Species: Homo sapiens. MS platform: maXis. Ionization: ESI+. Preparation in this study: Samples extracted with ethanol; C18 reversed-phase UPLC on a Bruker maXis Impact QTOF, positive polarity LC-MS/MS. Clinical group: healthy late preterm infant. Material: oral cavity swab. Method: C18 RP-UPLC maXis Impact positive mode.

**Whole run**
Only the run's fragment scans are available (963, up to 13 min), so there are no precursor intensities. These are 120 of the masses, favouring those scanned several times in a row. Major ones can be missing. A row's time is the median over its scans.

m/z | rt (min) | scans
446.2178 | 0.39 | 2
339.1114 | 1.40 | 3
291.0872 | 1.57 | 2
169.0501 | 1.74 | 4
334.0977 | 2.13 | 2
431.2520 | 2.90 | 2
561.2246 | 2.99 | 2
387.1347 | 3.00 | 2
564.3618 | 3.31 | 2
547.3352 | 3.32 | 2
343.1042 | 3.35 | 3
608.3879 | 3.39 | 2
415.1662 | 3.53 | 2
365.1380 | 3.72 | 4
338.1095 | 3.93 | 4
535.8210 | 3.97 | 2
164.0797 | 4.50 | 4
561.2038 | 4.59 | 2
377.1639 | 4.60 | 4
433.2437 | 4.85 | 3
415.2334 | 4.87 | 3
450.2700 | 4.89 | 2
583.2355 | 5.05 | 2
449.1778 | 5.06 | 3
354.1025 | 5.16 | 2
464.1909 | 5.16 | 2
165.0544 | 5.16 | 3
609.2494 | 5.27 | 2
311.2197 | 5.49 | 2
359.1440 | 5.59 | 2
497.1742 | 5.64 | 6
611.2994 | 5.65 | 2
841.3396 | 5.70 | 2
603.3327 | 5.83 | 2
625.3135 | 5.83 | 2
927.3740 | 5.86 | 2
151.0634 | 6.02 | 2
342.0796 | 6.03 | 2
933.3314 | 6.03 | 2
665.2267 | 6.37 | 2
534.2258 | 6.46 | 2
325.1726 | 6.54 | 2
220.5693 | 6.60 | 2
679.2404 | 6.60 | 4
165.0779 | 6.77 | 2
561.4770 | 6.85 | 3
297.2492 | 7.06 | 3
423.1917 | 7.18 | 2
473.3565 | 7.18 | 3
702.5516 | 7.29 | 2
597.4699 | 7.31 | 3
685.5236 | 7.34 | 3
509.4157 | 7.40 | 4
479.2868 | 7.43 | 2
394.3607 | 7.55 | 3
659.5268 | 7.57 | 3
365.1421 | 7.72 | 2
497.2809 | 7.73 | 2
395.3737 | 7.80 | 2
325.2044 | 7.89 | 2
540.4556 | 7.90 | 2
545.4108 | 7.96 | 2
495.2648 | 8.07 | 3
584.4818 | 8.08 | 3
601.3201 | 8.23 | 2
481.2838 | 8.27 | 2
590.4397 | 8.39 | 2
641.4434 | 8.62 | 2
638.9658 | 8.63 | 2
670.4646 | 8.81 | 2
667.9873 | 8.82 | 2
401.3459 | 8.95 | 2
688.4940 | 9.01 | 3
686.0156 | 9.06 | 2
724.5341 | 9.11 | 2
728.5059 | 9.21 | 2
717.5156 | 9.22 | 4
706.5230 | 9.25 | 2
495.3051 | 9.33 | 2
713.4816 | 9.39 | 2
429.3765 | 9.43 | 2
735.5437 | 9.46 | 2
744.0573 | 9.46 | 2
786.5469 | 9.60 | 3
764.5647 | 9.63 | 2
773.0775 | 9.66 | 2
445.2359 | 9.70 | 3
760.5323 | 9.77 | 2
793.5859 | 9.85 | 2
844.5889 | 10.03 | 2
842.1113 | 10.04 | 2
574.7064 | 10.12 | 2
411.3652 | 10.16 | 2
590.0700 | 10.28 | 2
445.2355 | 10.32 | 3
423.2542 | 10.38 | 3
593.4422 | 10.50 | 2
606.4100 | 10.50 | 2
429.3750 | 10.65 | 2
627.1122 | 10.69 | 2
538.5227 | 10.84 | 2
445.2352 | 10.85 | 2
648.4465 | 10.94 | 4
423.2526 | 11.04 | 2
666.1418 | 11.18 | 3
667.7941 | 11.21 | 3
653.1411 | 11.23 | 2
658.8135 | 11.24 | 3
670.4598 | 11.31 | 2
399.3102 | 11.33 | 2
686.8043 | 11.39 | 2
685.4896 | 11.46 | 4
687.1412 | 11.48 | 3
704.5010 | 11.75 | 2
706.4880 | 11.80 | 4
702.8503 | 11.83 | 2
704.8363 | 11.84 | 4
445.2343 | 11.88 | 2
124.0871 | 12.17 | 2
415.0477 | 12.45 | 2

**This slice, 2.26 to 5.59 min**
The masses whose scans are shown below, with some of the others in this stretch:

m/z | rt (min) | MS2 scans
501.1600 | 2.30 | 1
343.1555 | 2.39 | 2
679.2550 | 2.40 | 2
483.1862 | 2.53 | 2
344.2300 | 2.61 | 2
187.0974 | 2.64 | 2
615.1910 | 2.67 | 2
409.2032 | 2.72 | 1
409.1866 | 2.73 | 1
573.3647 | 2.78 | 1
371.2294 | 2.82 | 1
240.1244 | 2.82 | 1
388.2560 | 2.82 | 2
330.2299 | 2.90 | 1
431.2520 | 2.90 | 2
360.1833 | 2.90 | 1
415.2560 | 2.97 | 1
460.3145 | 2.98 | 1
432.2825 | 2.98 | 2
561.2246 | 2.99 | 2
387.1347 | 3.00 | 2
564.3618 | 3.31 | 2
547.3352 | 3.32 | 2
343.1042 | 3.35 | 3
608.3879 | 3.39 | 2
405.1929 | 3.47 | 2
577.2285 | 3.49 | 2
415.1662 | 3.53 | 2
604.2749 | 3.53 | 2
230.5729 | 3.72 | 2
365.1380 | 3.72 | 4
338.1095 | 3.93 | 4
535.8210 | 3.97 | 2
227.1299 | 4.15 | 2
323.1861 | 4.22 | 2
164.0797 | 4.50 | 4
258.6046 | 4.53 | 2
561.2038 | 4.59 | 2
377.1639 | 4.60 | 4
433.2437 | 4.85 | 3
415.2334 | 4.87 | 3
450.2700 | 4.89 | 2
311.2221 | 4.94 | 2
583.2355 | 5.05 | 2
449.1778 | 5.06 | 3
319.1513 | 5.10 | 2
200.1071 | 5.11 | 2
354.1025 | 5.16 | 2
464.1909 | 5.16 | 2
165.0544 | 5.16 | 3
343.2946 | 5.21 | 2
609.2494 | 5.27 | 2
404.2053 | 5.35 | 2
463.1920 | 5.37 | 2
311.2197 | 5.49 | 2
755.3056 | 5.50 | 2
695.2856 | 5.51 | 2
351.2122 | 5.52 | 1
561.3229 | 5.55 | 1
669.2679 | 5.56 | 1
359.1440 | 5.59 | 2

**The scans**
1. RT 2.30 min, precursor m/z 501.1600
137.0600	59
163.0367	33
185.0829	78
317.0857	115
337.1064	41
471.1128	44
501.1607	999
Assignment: Ion formula probably C20H30NaO13+. A better scan would help confirm this. Estimated probability 0.77.
Fragment ions:
  m/z 137.0600 C8H9O2+
  m/z 163.0367 C7H8NaO3+
  m/z 185.0829 C9H13O4+
  m/z 471.1128 C18H24NaO13+ (loss of C2H6)
  m/z 501.1607 precursor
Ranked candidates for C20H30O13 [M+Na]+:
  Kelampayoside A, COc1cc(OC2OC(COC3OCC(O)(CO)C3O)C(O)C(O)C2O)cc(OC)c1OC: 0.10
  none of these: 0.90

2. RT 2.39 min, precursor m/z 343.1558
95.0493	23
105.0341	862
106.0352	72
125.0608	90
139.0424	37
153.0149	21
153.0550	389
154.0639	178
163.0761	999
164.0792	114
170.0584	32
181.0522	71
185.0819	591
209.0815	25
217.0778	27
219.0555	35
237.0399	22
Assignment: Likely Di(propylene glycol) dibenzoate, CC(COCC(C)OC(=O)c1ccccc1)OC(=O)c1ccccc1 or a close isomer (C20H22O5, [M+H]+). Estimated probability 0.74.
Fragment ions:
  m/z 105.0341 C7H5O+
  m/z 125.0608 C7H9O2+
  m/z 153.0550 C8H9O3+
  m/z 163.0761 C10H11O2+
  m/z 181.0522 C9H9O4+
  m/z 185.0819 C9H13O4+
Ranked candidates for C20H22O5 [M+H]+:
  Di(propylene glycol) dibenzoate, CC(COCC(C)OC(=O)c1ccccc1)OC(=O)c1ccccc1: 0.41
  2-(2-benzoyloxypropoxy)propyl benzoate, CC(COC(=O)c1ccccc1)OCC(C)OC(=O)c1ccccc1: 0.19
  3-(3-benzoyloxypropoxy)propyl benzoate, O=C(OCCCOCCCOC(=O)c1ccccc1)c1ccccc1: 0.09
  2-(1-benzoyloxypropan-2-yloxy)propyl benzoate, CC(COC(=O)c1ccccc1)OC(C)COC(=O)c1ccccc1: 0.07
  none of these: 0.24

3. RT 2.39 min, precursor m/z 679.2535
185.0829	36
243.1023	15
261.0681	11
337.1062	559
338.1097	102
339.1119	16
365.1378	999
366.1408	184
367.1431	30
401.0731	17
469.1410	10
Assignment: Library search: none. Tentative formulas, best first: C40H39O10+ 0.18.

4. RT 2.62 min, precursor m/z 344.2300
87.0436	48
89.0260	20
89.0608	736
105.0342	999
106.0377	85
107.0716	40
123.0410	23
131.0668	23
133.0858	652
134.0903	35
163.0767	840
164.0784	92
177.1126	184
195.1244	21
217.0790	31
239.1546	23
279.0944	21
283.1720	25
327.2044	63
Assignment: [M+NH4]+ of C14H30O8, probably heptaethylene glycol, OCCOCCOCCOCCOCCOCCOCCO. Estimated probability 0.89. Class: Organooxygen compounds.
Fragment ions:
  m/z 87.0436 C4H7O2+
  m/z 89.0608 C4H9O2+ from *CCOCCO
  m/z 105.0342 C7H5O+
  m/z 107.0716 C4H11O3+ from *OCCOCCO
  m/z 133.0858 C6H13O3+ from *CCOCCOCCO
  m/z 163.0767 C10H11O2+
  m/z 177.1126 C8H17O4+ from *CCOCCOCCOCCO
  m/z 327.2044 C14H31O8+ (loss of NH3)
Ranked candidates for C14H30O8 [M+NH4]+:
  heptaethylene glycol, OCCOCCOCCOCCOCCOCCOCCO: 0.89
  none of these: 0.11

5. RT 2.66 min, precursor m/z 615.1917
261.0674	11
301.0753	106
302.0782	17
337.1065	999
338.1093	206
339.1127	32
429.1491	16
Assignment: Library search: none. Tentative formulas, best first: C25H36NaO16+ 0.11.

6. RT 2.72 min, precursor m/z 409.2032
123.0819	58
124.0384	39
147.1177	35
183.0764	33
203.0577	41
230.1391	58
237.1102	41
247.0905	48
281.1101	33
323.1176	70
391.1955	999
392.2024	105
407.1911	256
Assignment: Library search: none. No confident formula. Neutral losses: H2O to 391.1955.

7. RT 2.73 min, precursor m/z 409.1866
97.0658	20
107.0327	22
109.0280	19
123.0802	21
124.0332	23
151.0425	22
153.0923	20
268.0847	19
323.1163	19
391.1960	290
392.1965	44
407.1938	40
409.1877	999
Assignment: Ion formula probably C19H30NaO8+. A better scan would help confirm this.

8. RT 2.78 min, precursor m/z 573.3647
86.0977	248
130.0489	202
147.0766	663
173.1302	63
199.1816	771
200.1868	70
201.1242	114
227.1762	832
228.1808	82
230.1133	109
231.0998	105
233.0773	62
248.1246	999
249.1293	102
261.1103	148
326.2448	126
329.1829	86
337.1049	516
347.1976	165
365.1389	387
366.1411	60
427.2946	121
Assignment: [M+H]+ of C26H48N6O8; a weak lead is CCC(C)C(NC(=O)C(N)CC(C)C)C(=O)NC(C(=O)NC(C(=O)NC(CCC(N)=O)C(=O)O)C(C)O)C(C)C or something close to it. Estimated probability 0.52.
Fragment ions:
  m/z 86.0977 C5H12N+
  m/z 147.0766 C5H11N2O3+
  m/z 173.1302 C8H17N2O2+
  m/z 199.1816 C11H23N2O+
  m/z 201.1242 C9H17N2O3+
  m/z 227.1762 C12H23N2O2+
  m/z 230.1133 C9H16N3O4+
  m/z 248.1246 C9H18N3O5+
  m/z 347.1976 C14H27N4O6+
  m/z 365.1389 C11H21N6O8+
  m/z 427.2946 C21H39N4O5+
Ranked candidates for C26H48N6O8 [M+H]+:
  CCC(C)C(NC(=O)C(N)CC(C)C)C(=O)NC(C(=O)NC(C(=O)NC(CCC(N)=O)C(=O)O)C(C)O)C(C)C: 0.25
  none of these: 0.75

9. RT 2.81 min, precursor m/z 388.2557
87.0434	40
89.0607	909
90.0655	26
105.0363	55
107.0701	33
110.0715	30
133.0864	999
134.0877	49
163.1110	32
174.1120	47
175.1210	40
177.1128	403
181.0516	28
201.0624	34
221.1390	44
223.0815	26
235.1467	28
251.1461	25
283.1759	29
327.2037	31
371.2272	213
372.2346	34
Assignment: [M+NH4]+ of C16H34O9, probably Octaethylene glycol, OCCOCCOCCOCCOCCOCCOCCOCCO. Estimated probability 0.89. Class: Organooxygen compounds.
Fragment ions:
  m/z 87.0434 C4H7O2+
  m/z 89.0607 C4H9O2+ from *CCOCCO
  m/z 133.0864 C6H13O3+ from *CCOCCOCCO
  m/z 174.1120 C8H16NO3+
  m/z 177.1128 C8H17O4+ from *CCOCCOCCOCCO
  m/z 371.2272 C16H35O9+ (loss of NH3)
Ranked candidates for C16H34O9 [M+NH4]+:
  Octaethylene glycol, OCCOCCOCCOCCOCCOCCOCCOCCO: 0.89
  none of these: 0.11

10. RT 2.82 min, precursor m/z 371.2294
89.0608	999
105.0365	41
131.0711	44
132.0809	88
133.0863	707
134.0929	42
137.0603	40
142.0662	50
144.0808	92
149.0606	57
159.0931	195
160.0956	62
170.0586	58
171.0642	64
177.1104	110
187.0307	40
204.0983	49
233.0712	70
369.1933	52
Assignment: Comes out with scan 9, and together they fit one molecule, C16H34O9, as [M+NH4]+ there and [M+H]+ here. [M+H]+ of C16H34O9, probably Octaethylene glycol, OCCOCCOCCOCCOCCOCCOCCOCCO. Estimated probability 0.87. Class: Organooxygen compounds.
Fragment ions:
  m/z 89.0608 C4H9O2+ from *CCOCCO
  m/z 131.0711 C6H11O3+
  m/z 133.0863 C6H13O3+ from *CCOCCOCCO
  m/z 137.0603 C8H9O2+
  m/z 149.0606 C9H9O2+
  m/z 171.0642 C8H11O4+
Ranked candidates for C16H34O9 [M+H]+:
  Octaethylene glycol, OCCOCCOCCOCCOCCOCCOCCOCCO: 0.87
  none of these: 0.13

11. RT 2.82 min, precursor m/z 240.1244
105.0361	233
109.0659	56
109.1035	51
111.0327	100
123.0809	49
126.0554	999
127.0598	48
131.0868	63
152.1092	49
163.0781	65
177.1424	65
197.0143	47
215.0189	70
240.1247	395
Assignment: Likely formula C12H17NO4 ([M+H]+, ion C12H18NO4+). Estimated probability 0.72.
Fragment ions:
  m/z 109.0659 C7H9O+
  m/z 109.1035 C8H13+
  m/z 123.0809 C8H11O+
  m/z 126.0554 C6H8NO2+
  m/z 131.0868 C10H11+
  m/z 152.1092 C9H14NO+ (loss of C3H4O3)
  m/z 240.1247 precursor

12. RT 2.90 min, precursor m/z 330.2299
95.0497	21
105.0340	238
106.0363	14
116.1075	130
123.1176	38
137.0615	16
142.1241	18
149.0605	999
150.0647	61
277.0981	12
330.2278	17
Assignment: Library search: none. Tentative formulas, best first: C17H32NO5+ 0.29.

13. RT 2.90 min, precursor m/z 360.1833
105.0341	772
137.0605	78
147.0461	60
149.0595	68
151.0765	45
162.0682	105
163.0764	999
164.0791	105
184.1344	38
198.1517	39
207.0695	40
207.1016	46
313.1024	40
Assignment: Tentatively Di(propylene glycol) dibenzoate, CC(COCC(C)OC(=O)c1ccccc1)OC(=O)c1ccccc1 (C20H22O5, [M+NH4]+). Estimated probability 0.61. Class: Benzene and substituted derivatives.
Fragment ions:
  m/z 105.0341 C7H5O+
  m/z 137.0605 C8H9O2+
  m/z 147.0461 C9H7O2+
  m/z 149.0595 C9H9O2+
  m/z 151.0765 C9H11O2+
  m/z 163.0764 C10H11O2+
  m/z 207.1016 C12H15O3+
Ranked candidates for C20H22O5 [M+NH4]+:
  Di(propylene glycol) dibenzoate, CC(COCC(C)OC(=O)c1ccccc1)OC(=O)c1ccccc1: 0.61
  2-(2-benzoyloxypropoxy)propyl benzoate, CC(COC(=O)c1ccccc1)OCC(C)OC(=O)c1ccccc1: 0.14
  2-(1-benzoyloxypropan-2-yloxy)propyl benzoate, CC(COC(=O)c1ccccc1)OC(C)COC(=O)c1ccccc1: 0.06
  3-(3-benzoyloxypropoxy)propyl benzoate, O=C(OCCCOCCCOC(=O)c1ccccc1)c1ccccc1: 0.04
  none of these: 0.15

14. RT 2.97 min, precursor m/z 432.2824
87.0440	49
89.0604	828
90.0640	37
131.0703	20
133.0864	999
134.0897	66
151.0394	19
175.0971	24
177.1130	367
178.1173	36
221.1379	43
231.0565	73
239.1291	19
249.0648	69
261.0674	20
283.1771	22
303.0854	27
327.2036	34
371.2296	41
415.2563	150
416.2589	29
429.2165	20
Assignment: [M+NH4]+ of C18H38O10, probably Nonaethylene glycol, OCCOCCOCCOCCOCCOCCOCCOCCOCCO. Estimated probability 0.86. Class: Organooxygen compounds.
Fragment ions:
  m/z 87.0440 C4H7O2+
  m/z 89.0604 C4H9O2+ from *CCOCCO
  m/z 133.0864 C6H13O3+ from *CCOCCOCCO
  m/z 177.1130 C8H17O4+ from *CCOCCOCCOCCO
  m/z 221.1379 C10H21O5+ from *CCOCCOCCOCCOCCO
  m/z 371.2296 C16H35O9+ from *OCCOCCOCCOCCOCCOCCOCCOCCO
  m/z 415.2563 C18H39O10+ (loss of NH3)
Ranked candidates for C18H38O10 [M+NH4]+:
  Nonaethylene glycol, OCCOCCOCCOCCOCCOCCOCCOCCOCCO: 0.86
  none of these: 0.14

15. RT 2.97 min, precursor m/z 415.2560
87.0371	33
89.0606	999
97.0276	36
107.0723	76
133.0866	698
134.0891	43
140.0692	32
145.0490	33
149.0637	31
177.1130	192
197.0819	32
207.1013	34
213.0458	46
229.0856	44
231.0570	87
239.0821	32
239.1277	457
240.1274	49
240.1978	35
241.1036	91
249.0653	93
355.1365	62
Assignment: Appears at about the same time as scan 14, and together they fit one molecule, C18H38O10, as [M+NH4]+ there and [M+H]+ here. [M+H]+ of C18H38O10, probably Nonaethylene glycol, OCCOCCOCCOCCOCCOCCOCCOCCOCCO. Estimated probability 0.81. Class: Organooxygen compounds.
Fragment ions:
  m/z 89.0606 C4H9O2+ from *CCOCCO
  m/z 107.0723 C4H11O3+ from *OCCOCCO
  m/z 133.0866 C6H13O3+ from *CCOCCOCCO
  m/z 177.1130 C8H17O4+ from *CCOCCOCCOCCO
Ranked candidates for C18H38O10 [M+H]+:
  Nonaethylene glycol, OCCOCCOCCOCCOCCOCCOCCOCCOCCO: 0.81
  none of these: 0.19

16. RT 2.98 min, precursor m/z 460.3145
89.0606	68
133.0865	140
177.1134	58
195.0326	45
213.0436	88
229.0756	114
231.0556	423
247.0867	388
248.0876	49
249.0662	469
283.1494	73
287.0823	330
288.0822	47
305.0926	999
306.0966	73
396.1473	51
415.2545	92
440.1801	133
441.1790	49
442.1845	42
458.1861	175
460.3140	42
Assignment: Ion formula probably C20H46NO10+. A better scan would help confirm this. Some main peaks are unassigned, so the spectrum may be mixed.

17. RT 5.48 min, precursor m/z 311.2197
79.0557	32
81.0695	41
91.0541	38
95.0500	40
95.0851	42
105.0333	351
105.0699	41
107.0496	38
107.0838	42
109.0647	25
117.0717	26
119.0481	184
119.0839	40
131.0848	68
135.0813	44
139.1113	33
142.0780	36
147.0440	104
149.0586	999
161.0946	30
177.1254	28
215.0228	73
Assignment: The ion is C18H31O4+. A better scan would help confirm this. Estimated probability 0.93.
Fragment ions:
  m/z 81.0695 C6H9+
  m/z 95.0500 C6H7O+
  m/z 95.0851 C7H11+
  m/z 105.0333 C7H5O+
  m/z 105.0699 C8H9+
  m/z 119.0481 C8H7O+
  m/z 131.0848 C10H11+
  m/z 135.0813 C9H11O+
  m/z 147.0440 C9H7O2+
  m/z 149.0586 C9H9O2+

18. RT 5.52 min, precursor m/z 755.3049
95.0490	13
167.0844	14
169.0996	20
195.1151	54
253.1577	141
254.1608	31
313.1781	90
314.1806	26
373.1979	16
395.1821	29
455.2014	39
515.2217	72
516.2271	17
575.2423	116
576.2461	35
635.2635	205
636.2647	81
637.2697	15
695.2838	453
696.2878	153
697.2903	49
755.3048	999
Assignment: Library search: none. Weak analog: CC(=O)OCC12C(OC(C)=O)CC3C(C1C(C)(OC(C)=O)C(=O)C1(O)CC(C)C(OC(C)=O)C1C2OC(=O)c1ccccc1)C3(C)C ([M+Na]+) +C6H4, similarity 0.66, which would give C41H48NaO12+. No confident formula. Neutral losses: C2H4O2 to 695.2838, C6H12O6 to 575.2423.

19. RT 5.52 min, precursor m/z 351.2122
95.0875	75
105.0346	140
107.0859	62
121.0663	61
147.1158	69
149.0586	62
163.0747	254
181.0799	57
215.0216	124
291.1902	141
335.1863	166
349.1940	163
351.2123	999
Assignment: Ion formula probably C18H32NaO5+. A better scan would help confirm this. Estimated probability 0.74.
Fragment ions:
  m/z 95.0875 C7H11+
  m/z 105.0346 C7H5O+
  m/z 107.0859 C8H11+
  m/z 121.0663 C8H9O+
  m/z 335.1863 C17H28NaO5+ (loss of CH4)
  m/z 351.2123 precursor

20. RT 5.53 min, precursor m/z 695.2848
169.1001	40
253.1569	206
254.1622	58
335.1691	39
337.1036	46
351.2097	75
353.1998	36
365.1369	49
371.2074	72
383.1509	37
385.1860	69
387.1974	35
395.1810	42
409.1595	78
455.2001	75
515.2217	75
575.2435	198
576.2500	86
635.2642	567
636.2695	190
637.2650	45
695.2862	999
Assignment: Ion formula probably C32H48NaO15+. Estimated probability 0.58.
Fragment ions:
  m/z 353.1998 C19H29O6+
  m/z 387.1974 C17H32NaO8+
  m/z 395.1810 C22H28NaO5+
  m/z 515.2217 C26H36NaO9+
  m/z 575.2435 C28H40NaO11+
  m/z 635.2642 C30H44NaO13+ (loss of C2H4O2)
  m/z 695.2862 precursor

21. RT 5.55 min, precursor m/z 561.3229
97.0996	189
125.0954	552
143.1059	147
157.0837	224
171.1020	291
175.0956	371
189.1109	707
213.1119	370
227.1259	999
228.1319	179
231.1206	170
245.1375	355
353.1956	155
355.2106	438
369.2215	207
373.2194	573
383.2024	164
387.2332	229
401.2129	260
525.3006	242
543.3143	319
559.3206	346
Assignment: Ion formula probably C28H49O11+. A better scan would help confirm this. Estimated probability 0.84.
Fragment ions:
  m/z 125.0954 C8H13O+
  m/z 143.1059 C8H15O2+
  m/z 171.1020 C9H15O3+
  m/z 175.0956 C8H15O4+
  m/z 189.1109 C9H17O4+
  m/z 213.1119 C11H17O4+
  m/z 245.1375 C12H21O5+
  m/z 353.1956 C19H29O6+
  m/z 355.2106 C19H31O6+
  m/z 373.2194 C19H33O7+
  m/z 543.3143 C28H47O10+ (loss of H2O)

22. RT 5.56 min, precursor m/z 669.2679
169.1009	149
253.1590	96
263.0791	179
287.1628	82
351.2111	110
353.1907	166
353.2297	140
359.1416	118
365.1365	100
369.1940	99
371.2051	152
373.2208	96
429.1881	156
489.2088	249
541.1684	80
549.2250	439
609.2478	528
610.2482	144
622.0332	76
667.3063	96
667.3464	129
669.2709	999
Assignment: Ion formula probably C30H46NaO15+. A better scan would help confirm this. Estimated probability 0.69.
Fragment ions:
  m/z 263.0791 C10H15O8+
  m/z 429.1881 C22H30NaO7+
  m/z 489.2088 C24H34NaO9+
  m/z 549.2250 C24H37O14+
  m/z 609.2478 C28H42NaO13+ (loss of C2H4O2)
  m/z 669.2709 precursor

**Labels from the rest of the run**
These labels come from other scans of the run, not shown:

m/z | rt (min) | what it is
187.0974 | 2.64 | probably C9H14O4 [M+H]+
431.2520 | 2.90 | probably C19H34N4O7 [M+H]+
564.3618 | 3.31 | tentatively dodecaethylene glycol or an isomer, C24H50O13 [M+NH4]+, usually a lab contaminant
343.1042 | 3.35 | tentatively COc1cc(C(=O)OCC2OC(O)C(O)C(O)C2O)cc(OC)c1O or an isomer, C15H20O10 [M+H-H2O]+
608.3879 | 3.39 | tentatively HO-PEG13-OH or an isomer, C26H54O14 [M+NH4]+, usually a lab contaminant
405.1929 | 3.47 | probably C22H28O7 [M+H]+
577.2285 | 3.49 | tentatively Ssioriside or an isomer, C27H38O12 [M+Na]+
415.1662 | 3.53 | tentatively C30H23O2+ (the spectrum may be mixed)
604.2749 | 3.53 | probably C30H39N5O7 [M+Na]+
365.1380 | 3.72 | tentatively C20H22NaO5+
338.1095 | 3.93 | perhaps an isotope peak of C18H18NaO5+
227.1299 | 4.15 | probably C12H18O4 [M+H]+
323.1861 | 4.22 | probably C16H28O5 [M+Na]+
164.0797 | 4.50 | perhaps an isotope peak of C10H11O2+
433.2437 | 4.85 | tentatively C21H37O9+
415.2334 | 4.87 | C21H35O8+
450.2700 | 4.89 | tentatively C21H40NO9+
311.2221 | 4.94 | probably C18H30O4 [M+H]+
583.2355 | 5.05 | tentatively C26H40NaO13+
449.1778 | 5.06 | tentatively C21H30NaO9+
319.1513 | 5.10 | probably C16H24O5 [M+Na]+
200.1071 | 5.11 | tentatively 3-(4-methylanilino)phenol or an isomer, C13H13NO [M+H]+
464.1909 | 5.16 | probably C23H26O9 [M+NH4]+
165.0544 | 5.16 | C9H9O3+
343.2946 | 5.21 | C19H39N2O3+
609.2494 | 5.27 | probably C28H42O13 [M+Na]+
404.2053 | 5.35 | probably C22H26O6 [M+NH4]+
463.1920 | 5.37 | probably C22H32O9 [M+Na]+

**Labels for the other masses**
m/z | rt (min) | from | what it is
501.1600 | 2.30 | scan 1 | tentatively C20H30NaO13+
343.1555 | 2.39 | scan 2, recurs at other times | likely Di(propylene glycol) dibenzoate or an isomer, C20H22O5 [M+H]+, usually a lab contaminant (perhaps background, or a peak's tail)
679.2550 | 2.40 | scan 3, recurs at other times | no label (perhaps background, or a peak's tail)
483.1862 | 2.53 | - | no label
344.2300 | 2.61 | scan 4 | likely heptaethylene glycol, C14H30O8 [M+NH4]+, usually a lab contaminant
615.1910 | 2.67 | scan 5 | no label
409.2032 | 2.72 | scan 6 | no label
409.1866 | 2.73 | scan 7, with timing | tentatively C19H30NaO8+, though it may just be [M+K]+ of the molecule that gives 371.2294 (likely Octaethylene glycol), usually a lab contaminant
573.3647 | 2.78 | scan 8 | tentatively CCC(C)C(NC(=O)C(N)CC(C)C)C(=O)NC(C(=O)NC(C(=O)NC(CCC(N)=O)C(=O)O)C(C)O)C(C)C or an isomer, C26H48N6O8 [M+H]+
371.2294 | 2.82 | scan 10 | likely Octaethylene glycol, C16H34O9 [M+H]+, usually a lab contaminant
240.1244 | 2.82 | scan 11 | probably C12H17NO4 [M+H]+
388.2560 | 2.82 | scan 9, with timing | probably [M+NH4]+ of the molecule that gives 371.2294 (likely Octaethylene glycol), usually a lab contaminant
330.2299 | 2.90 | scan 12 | no label
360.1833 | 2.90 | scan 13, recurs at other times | tentatively Di(propylene glycol) dibenzoate, C20H22O5 [M+NH4]+, usually a lab contaminant (perhaps background, or a peak's tail)
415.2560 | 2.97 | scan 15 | likely Nonaethylene glycol, C18H38O10 [M+H]+, usually a lab contaminant
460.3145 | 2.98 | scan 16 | tentatively C20H46NO10+ (the spectrum may be mixed)
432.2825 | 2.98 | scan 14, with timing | probably [M+NH4]+ of the molecule that gives 415.2560 (likely Nonaethylene glycol), usually a lab contaminant
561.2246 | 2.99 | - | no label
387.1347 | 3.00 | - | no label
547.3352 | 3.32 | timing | probably [M+H]+ of the molecule that gives 564.3618 (tentatively dodecaethylene glycol or an isomer), usually a lab contaminant
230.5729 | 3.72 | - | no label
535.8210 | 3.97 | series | probably a PEG-type polymer or detergent, one of a series with steps of C2H4O
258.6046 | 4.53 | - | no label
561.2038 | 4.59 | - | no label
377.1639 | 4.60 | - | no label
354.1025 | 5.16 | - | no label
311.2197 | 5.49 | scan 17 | probably C18H31O4+
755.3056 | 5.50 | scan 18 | no label
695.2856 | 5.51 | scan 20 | tentatively C32H48NaO15+
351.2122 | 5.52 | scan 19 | tentatively C18H32NaO5+
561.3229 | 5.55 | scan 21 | tentatively C28H49O11+
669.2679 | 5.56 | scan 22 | tentatively C30H46NaO15+
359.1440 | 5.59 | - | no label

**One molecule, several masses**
- At 2.82 min, 2 masses probably come from one molecule, likely Octaethylene glycol (C16H34O9), usually a lab contaminant: 371.2294 [M+H]+ and 388.2560 [M+NH4]+.
- At 2.97 min, 2 masses probably come from one molecule, likely Nonaethylene glycol (C18H38O10), usually a lab contaminant: 415.2560 [M+H]+ and 432.2825 [M+NH4]+.
- At 3.31 min, 2 masses probably come from one molecule, tentatively dodecaethylene glycol or an isomer (C24H50O13), usually a lab contaminant: 564.3618 [M+NH4]+ and 547.3352 [M+H]+.